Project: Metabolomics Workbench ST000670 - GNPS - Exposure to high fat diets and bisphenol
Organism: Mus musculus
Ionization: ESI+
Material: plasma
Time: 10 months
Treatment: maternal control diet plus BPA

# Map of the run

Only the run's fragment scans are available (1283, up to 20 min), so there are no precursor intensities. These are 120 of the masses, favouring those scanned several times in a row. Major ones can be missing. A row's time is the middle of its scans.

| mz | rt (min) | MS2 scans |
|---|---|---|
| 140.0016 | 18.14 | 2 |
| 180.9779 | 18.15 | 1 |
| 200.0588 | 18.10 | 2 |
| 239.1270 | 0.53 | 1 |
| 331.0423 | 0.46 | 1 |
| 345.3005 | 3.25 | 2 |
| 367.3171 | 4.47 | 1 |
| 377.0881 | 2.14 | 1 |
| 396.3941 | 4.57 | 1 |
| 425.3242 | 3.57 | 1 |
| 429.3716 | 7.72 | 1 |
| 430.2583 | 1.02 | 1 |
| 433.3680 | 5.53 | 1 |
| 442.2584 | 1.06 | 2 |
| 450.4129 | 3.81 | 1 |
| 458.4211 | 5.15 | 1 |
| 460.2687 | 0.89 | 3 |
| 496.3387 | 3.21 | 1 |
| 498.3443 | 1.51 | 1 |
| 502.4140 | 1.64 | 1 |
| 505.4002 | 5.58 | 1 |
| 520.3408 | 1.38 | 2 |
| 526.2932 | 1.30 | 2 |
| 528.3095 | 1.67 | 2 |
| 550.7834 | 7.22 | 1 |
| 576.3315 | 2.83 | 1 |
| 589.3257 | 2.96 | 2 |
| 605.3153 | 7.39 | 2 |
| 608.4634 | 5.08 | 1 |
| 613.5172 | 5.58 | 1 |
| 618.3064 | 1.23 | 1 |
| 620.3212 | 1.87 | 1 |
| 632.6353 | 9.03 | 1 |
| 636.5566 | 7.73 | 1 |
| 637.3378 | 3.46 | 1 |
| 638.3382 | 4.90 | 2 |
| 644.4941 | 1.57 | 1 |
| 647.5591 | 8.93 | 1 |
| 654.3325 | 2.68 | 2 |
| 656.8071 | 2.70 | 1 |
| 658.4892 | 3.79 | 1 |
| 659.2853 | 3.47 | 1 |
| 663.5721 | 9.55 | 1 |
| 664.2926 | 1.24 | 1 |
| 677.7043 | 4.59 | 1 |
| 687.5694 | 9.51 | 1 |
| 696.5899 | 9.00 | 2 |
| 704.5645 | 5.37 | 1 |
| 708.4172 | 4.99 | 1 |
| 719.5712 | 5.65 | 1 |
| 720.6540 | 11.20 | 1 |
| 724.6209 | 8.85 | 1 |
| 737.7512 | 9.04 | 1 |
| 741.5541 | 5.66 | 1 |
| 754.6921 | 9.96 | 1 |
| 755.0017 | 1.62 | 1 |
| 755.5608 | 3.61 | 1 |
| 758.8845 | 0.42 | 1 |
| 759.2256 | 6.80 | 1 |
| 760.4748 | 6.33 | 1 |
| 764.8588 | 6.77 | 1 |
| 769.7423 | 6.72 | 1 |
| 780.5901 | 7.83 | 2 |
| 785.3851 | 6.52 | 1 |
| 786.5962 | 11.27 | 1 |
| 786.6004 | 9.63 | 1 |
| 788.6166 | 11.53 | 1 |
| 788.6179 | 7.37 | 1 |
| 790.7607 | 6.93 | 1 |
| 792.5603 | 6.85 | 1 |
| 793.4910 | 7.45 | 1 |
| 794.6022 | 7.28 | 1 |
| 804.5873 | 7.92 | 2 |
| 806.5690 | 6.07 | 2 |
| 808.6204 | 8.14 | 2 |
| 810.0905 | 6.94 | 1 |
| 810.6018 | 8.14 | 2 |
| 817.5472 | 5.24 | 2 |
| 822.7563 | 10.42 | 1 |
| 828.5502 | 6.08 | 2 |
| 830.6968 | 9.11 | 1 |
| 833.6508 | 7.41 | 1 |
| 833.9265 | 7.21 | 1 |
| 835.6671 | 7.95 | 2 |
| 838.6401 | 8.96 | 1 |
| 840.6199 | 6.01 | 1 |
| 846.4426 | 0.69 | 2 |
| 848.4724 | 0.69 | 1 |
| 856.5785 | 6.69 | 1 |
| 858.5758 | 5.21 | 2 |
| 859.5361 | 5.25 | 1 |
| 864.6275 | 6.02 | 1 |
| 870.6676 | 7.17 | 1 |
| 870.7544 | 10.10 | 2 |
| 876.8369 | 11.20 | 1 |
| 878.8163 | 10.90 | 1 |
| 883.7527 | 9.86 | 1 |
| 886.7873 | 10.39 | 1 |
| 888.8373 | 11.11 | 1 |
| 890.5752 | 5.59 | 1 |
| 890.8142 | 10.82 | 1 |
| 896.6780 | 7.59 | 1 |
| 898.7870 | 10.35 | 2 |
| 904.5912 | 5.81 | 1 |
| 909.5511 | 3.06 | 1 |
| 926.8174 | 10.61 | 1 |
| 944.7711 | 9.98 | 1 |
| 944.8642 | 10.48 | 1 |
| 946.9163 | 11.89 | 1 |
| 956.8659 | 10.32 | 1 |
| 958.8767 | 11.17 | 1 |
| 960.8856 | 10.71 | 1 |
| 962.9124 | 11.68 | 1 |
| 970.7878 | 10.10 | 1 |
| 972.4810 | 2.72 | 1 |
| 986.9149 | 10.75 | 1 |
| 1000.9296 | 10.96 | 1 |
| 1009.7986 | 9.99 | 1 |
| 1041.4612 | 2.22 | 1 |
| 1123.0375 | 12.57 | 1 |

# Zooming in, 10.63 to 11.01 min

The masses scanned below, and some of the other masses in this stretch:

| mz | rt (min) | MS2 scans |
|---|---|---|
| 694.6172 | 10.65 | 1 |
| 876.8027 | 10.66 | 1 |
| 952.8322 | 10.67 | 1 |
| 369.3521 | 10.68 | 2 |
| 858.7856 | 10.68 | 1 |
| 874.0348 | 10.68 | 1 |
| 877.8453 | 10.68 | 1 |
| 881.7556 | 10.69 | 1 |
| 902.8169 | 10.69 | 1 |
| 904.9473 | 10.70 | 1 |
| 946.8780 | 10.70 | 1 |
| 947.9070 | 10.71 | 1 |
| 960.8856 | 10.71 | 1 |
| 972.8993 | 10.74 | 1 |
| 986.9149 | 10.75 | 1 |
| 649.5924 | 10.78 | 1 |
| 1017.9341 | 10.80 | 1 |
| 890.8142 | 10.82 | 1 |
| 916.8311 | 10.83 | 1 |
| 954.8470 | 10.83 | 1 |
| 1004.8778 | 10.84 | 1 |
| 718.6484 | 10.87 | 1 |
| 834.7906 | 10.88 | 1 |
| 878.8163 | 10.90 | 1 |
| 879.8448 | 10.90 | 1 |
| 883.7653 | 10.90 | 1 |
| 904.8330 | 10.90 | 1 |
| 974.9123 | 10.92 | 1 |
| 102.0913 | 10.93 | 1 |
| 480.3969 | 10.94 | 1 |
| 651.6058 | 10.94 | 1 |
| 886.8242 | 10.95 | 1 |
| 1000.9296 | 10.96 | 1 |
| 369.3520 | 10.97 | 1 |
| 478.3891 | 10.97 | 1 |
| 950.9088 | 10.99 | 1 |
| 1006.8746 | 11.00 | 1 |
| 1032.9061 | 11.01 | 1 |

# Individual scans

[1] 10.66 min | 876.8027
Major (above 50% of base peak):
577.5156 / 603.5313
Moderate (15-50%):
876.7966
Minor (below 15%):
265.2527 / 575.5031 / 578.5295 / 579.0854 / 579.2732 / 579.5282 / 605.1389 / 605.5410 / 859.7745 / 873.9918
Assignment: Level 3: TG 52:2 | C55H102O6 | [M+NH4]+. Only the total of carbons and double bonds is known.
Peaks: 265.2527: C18H33O+ | 575.5031: C37H67O4+ | 859.7745: C55H103O6+ (NH3 lost) | 876.7966: precursor

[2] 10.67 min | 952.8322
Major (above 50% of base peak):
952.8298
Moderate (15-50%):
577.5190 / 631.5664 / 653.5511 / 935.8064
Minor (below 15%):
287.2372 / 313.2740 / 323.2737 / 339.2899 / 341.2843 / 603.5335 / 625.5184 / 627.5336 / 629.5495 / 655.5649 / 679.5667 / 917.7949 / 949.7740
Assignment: triacylglycerol; TG 58:6; C61H106O6; [M+NH4]+. Sum composition; the individual chains are not resolved.
Peaks: 287.2372: C20H31O+ | 313.2740: C19H37O3+ | 323.2737: C24H35+ | 339.2899: C21H39O3+ | 341.2843: C24H37O+ | 577.5190: C37H69O4+ | 603.5335: C39H71O4+ | 625.5184: C41H69O4+ | 627.5336: C41H71O4+ | 629.5495: C41H73O4+ | 631.5664: C41H75O4+ | 653.5511: C43H73O4+ | 655.5649: C43H75O4+ | 679.5667: C45H75O4+ | 917.7949: C61H105O5+ (H2O + NH3 lost) | 935.8064: C61H107O6+ (NH3 lost) | 952.8298: precursor

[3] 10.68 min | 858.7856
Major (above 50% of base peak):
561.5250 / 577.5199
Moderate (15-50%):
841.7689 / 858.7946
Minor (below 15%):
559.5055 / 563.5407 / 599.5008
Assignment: Ion formula probably C55H104NO5+.
Peaks: 561.5250: C37H69O3+ | 563.5407: C37H71O3+ | 577.5199: C37H69O4+ | 841.7689: C55H101O5+ (NH3 lost) | 858.7946: precursor

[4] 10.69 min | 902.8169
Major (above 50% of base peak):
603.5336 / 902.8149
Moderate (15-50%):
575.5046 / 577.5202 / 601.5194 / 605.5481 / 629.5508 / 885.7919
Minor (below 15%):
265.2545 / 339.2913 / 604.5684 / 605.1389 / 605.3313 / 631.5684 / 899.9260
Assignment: [M+NH4]+ of TG 54:3, C57H104O6 (rule-based lipid annotation).
Peaks: 265.2545: C18H33O+ | 339.2913: C21H39O3+ | 575.5046: C37H67O4+ | 577.5202: C37H69O4+ | 601.5194: C39H69O4+ | 603.5336: C39H71O4+ | 604.5684: C39H74NO3+ | 605.5481: C39H73O4+ | 629.5508: C41H73O4+ | 631.5684: C41H75O4+ | 885.7919: C57H105O6+ (NH3 lost) | 902.8149: precursor

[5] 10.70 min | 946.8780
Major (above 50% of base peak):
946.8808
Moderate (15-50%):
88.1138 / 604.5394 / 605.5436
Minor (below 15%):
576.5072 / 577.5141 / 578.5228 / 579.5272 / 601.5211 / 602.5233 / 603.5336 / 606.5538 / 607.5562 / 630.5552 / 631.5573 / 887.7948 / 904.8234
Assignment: Ion formula probably C60H116NO6+.

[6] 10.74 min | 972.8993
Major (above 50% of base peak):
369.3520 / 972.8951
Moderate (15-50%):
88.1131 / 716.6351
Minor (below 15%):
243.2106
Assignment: Ion formula probably C62H118NO6+.
Peaks: 243.2106: C18H27+ | 369.3520: C27H45+ | 716.6351: C46H84O5+• | 972.8951: precursor

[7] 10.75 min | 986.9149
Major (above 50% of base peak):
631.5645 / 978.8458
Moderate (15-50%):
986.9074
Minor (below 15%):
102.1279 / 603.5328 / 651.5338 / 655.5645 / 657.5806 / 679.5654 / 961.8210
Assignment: Composition C63H120NO6+; not identified further. A better scan would help confirm this. Some main peaks are unassigned, so the spectrum may be mixed.

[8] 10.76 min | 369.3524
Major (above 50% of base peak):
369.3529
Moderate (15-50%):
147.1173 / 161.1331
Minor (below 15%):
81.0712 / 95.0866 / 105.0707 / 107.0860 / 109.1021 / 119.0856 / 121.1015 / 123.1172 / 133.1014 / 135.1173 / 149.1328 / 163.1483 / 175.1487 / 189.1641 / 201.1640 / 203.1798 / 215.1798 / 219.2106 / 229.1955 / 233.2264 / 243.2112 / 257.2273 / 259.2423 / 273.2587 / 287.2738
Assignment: Composition C27H45+; not identified further. Class: Steroids and steroid derivatives.
Peaks: 95.0866: C7H11+ | 105.0707: C8H9+ | 107.0860: C8H11+ | 109.1021: C8H13+ | 119.0856: C9H11+ | 121.1015: C9H13+ | 123.1172: C9H15+ | 133.1014: C10H13+ | 135.1173: C10H15+ | 147.1173: C11H15+ | 149.1328: C11H17+ | 161.1331: C12H17+ | 163.1483: C12H19+ | 175.1487: C13H19+ | 189.1641: C14H21+ | 201.1640: C15H21+ | 203.1798: C15H23+ | 215.1798: C16H23+ | 219.2106: C16H27+ | 229.1955: C17H25+ | 233.2264: C17H29+ | 243.2112: C18H27+ | 257.2273: C19H29+ | 259.2423: C19H31+ | 273.2587: C20H33+ (C7H12 lost) | 287.2738: C21H35+ (C6H10 lost) | 369.3529: precursor

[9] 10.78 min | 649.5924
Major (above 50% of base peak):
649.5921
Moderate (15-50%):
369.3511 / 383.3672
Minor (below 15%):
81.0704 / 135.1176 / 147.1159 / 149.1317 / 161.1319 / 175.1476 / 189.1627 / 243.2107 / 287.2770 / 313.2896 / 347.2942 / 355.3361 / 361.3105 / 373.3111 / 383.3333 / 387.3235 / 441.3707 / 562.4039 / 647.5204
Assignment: Probably CE 18:2, C45H76O2, as [M+H]+.
Peaks: 81.0704: C6H9+ | 135.1176: C10H15+ | 161.1319: C12H17+ | 175.1476: C13H19+ | 243.2107: C18H27+ | 313.2896: C23H37+ | 347.2942: C23H39O2+ | 355.3361: C26H43+ | 361.3105: C24H41O2+ | 369.3511: C27H45+ | 373.3111: C25H41O2+ | 383.3333: C27H43O+ | 383.3672: C28H47+ | 649.5921: precursor

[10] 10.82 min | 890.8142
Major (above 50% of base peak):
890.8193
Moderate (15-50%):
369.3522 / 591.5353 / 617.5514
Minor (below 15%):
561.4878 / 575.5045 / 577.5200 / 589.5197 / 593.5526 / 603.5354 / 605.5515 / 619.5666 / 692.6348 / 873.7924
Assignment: triacylglycerol; TG 53:2; C56H104O6; [M+NH4]+. Only the total of carbons and double bonds is known.
Peaks: 369.3522: C27H45+ | 561.4878: C36H65O4+ | 575.5045: C37H67O4+ | 577.5200: C37H69O4+ | 589.5197: C38H69O4+ | 591.5353: C38H71O4+ | 593.5526: C38H73O4+ | 603.5354: C39H71O4+ | 605.5515: C39H73O4+ | 617.5514: C40H73O4+ | 619.5666: C40H75O4+ | 873.7924: C56H105O6+ (NH3 lost) | 890.8193: precursor

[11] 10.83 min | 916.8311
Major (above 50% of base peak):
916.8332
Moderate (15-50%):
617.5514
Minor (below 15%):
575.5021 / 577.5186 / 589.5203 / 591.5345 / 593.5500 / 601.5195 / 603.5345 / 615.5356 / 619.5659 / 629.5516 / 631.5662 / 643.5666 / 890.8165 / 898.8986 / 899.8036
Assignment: Composition C58H110NO6+; not identified further. Class: Glycerolipids.
Peaks: 575.5021: C37H67O4+ | 577.5186: C37H69O4+ | 589.5203: C38H69O4+ | 591.5345: C38H71O4+ | 593.5500: C38H73O4+ | 601.5195: C39H69O4+ | 603.5345: C39H71O4+ | 615.5356: C40H71O4+ | 617.5514: C40H73O4+ | 619.5659: C40H75O4+ | 629.5516: C41H73O4+ | 631.5662: C41H75O4+ | 643.5666: C42H75O4+ | 890.8165: C56H108NO6+ (C2H2 lost) | 899.8036: C58H107O6+ (NH3 lost) | 916.8332: precursor

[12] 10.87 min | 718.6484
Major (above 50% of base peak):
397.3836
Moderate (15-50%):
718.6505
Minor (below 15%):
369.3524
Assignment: Tentatively SE 29:1/20:4, CCC=CCC=CCC=CCC=CCCCCCCC(=O)OC1CCC2(C)C(=CCC3C2CCC2(C)C(C(C)CCC(CC)C(C)C)CCC32)C1 or a related isomer (C49H80O2, [M+NH4]+). Class: Steroids and steroid derivatives.
Peaks: 369.3524: C27H45+ | 397.3836: C29H49+ | 718.6505: precursor

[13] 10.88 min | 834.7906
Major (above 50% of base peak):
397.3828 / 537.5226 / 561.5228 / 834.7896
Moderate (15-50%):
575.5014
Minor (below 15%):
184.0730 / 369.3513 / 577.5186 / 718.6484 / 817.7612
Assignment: C53H104NO5+; most likely C53H100O5 as [M+NH4]+. No structure assigned. Class: Glycerolipids.
Peaks: 369.3513: C27H45+ | 397.3828: C29H49+ | 537.5226: C35H69O3+ | 561.5228: C37H69O3+ | 577.5186: C37H69O4+ | 817.7612: C53H101O5+ (NH3 lost) | 834.7896: precursor

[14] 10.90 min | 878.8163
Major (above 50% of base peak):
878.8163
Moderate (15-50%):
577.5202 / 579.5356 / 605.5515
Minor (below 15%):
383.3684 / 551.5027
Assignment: Lipid: TG 52:1 (C55H104O6, [M+NH4]+). Sum composition; the individual chains are not resolved.
Peaks: 383.3684: C28H47+ | 551.5027: C35H67O4+ | 577.5202: C37H69O4+ | 579.5356: C37H71O4+ | 605.5515: C39H73O4+ | 878.8163: precursor

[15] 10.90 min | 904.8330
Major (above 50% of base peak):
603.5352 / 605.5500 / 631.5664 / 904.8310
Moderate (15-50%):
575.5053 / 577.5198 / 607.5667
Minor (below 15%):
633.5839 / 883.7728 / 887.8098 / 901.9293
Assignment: [M+NH4]+ of TG 54:2, C57H106O6 (rule-based lipid annotation). Only the total of carbons and double bonds is known.
Peaks: 575.5053: C37H67O4+ | 577.5198: C37H69O4+ | 603.5352: C39H71O4+ | 605.5500: C39H73O4+ | 607.5667: C39H75O4+ | 631.5664: C41H75O4+ | 633.5839: C41H77O4+ | 887.8098: C57H107O6+ (NH3 lost) | 904.8310: precursor

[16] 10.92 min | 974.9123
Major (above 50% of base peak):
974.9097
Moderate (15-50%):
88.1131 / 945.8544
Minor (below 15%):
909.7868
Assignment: Ion formula probably C62H120NO6+. A better scan would help confirm this.

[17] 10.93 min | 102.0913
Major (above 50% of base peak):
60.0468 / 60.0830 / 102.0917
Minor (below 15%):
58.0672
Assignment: Ion formula probably C5H12NO+.

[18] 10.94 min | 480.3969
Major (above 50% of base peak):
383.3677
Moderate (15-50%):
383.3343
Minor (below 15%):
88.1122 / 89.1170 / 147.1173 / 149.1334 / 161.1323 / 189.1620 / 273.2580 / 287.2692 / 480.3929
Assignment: Fragments with one fitting formula: 161.1323 C12H17+, 147.1173 C11H15+, 88.1122 C5H14N+.

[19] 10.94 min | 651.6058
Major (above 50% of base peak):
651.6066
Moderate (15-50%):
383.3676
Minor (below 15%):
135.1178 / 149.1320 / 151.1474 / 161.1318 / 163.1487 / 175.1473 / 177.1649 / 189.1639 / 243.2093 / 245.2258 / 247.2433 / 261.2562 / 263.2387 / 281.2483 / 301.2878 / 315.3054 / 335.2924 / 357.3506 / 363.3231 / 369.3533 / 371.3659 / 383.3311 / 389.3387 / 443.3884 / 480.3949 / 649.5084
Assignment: Tentatively the lipid CE 18:1 (C45H78O2, [M+H]+).
Peaks: 135.1178: C10H15+ | 149.1320: C11H17+ | 151.1474: C11H19+ | 161.1318: C12H17+ | 163.1487: C12H19+ | 177.1649: C13H21+ | 189.1639: C14H21+ | 245.2258: C18H29+ | 247.2433: C18H31+ | 263.2387: C18H31O+ | 281.2483: C18H33O2+ | 301.2878: C22H37+ | 315.3054: C23H39+ | 357.3506: C26H45+ | 369.3533: C27H45+ | 371.3659: C27H47+ | 383.3311: C27H43O+ | 383.3676: C28H47+ | 443.3884: C30H51O2+ | 651.6066: precursor

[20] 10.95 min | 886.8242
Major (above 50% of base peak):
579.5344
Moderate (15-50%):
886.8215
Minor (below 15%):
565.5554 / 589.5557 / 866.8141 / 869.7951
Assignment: Ion formula probably C57H108NO5+.
Peaks: 565.5554: C37H73O3+ | 579.5344: C37H71O4+ | 589.5557: C39H73O3+ | 869.7951: C57H105O5+ (NH3 lost) | 886.8215: precursor

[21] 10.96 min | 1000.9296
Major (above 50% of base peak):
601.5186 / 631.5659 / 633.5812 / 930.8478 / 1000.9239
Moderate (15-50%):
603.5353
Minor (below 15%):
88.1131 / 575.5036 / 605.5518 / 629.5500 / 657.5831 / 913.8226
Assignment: Ion formula probably C64H122NO6+.
Peaks: 575.5036: C37H67O4+ | 601.5186: C39H69O4+ | 603.5353: C39H71O4+ | 605.5518: C39H73O4+ | 629.5500: C41H73O4+ | 631.5659: C41H75O4+ | 633.5812: C41H77O4+ | 657.5831: C43H77O4+ | 913.8226: C59H109O6+ (C5H13N lost) | 930.8478: C59H112NO6+ (C5H10 lost) | 1000.9239: precursor

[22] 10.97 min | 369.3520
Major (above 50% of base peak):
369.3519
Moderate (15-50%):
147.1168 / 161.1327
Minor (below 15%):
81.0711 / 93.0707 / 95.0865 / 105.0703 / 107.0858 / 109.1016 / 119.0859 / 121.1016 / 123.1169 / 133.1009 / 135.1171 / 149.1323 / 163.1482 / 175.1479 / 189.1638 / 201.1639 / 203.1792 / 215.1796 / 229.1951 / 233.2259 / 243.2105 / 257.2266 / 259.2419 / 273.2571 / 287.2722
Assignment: Composition C27H45+; not identified further. Class: Steroids and steroid derivatives. Possibly formed in the source.
Peaks: 93.0707: C7H9+ | 95.0865: C7H11+ | 105.0703: C8H9+ | 107.0858: C8H11+ | 109.1016: C8H13+ | 119.0859: C9H11+ | 121.1016: C9H13+ | 123.1169: C9H15+ | 133.1009: C10H13+ | 135.1171: C10H15+ | 147.1168: C11H15+ | 149.1323: C11H17+ | 161.1327: C12H17+ | 163.1482: C12H19+ | 175.1479: C13H19+ | 189.1638: C14H21+ | 201.1639: C15H21+ | 203.1792: C15H23+ | 215.1796: C16H23+ | 229.1951: C17H25+ | 233.2259: C17H29+ | 243.2105: C18H27+ | 257.2266: C19H29+ | 259.2419: C19H31+ | 273.2571: C20H33+ (C7H12 lost) | 287.2722: C21H35+ (C6H10 lost) | 369.3519: precursor

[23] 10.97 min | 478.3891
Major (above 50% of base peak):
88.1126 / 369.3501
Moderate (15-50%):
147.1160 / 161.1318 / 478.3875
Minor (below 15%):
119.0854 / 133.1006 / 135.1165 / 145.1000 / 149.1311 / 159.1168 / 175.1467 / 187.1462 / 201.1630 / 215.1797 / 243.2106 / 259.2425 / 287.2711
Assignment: Ion formula probably C29H52NO4+. Class: Steroids and steroid derivatives.
Peaks: 88.1126: C5H14N+ | 119.0854: C9H11+ | 133.1006: C10H13+ | 135.1165: C10H15+ | 159.1168: C12H15+ | 161.1318: C12H17+ | 201.1630: C15H21+ | 215.1797: C16H23+ | 243.2106: C18H27+ | 259.2425: C19H31+ | 369.3501: C27H45+ | 478.3875: precursor

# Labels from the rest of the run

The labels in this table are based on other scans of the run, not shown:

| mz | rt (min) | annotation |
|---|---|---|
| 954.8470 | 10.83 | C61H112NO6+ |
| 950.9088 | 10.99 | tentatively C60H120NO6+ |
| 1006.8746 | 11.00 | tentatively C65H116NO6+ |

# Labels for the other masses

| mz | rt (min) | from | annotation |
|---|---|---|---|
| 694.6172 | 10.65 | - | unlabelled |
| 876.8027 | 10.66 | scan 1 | TG 52:2, C55H102O6 [M+NH4]+ |
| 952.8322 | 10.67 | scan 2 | TG 58:6, C61H106O6 [M+NH4]+ |
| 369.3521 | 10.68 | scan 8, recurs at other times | C27H45+ (perhaps background, or a peak's tail) |
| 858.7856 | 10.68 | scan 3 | tentatively C55H104NO5+ |
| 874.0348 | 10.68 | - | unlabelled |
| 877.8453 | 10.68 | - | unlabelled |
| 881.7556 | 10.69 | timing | probably [M+Na]+ of the molecule that gives 876.8027 (TG 52:2) |
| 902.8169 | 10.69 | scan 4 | TG 54:3, C57H104O6 [M+NH4]+ |
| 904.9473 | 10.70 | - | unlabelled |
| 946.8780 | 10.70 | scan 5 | tentatively C60H116NO6+ |
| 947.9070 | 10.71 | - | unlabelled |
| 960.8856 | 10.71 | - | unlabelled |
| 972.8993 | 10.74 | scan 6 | tentatively C62H118NO6+ |
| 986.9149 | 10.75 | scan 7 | probably C63H120NO6+ (the spectrum may be mixed) |
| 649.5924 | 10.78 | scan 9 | likely CE 18:2, C45H76O2 [M+H]+ |
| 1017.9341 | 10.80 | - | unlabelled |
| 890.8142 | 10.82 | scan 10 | TG 53:2, C56H104O6 [M+NH4]+ |
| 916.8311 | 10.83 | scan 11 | C58H110NO6+ |
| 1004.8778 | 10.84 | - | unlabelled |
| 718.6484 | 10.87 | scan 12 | tentatively SE 29:1/20:4 or an isomer, C49H80O2 [M+NH4]+ |
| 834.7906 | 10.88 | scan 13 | probably C53H100O5 [M+NH4]+ |
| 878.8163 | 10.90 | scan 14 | TG 52:1, C55H104O6 [M+NH4]+ |
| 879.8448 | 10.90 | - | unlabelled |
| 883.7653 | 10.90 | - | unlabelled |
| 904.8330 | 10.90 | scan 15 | TG 54:2, C57H106O6 [M+NH4]+ |
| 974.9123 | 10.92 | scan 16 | tentatively C62H120NO6+ |
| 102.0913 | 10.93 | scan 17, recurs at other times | tentatively C5H12NO+ (perhaps background, or a peak's tail) |
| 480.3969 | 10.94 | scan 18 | unlabelled |
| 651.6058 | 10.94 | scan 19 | tentatively CE 18:1, C45H78O2 [M+H]+ |
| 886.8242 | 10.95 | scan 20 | tentatively C57H108NO5+ |
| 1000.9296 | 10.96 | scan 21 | tentatively C64H122NO6+ |
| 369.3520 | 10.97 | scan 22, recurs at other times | C27H45+ (perhaps background, or a peak's tail) |
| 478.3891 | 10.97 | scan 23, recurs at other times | tentatively C29H52NO4+ (perhaps background, or a peak's tail) |
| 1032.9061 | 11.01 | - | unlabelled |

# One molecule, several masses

- At 10.66 min, 2 masses probably come from one molecule, TG 52:2 (C55H102O6): 876.8027 [M+NH4]+ and 881.7556 [M+Na]+.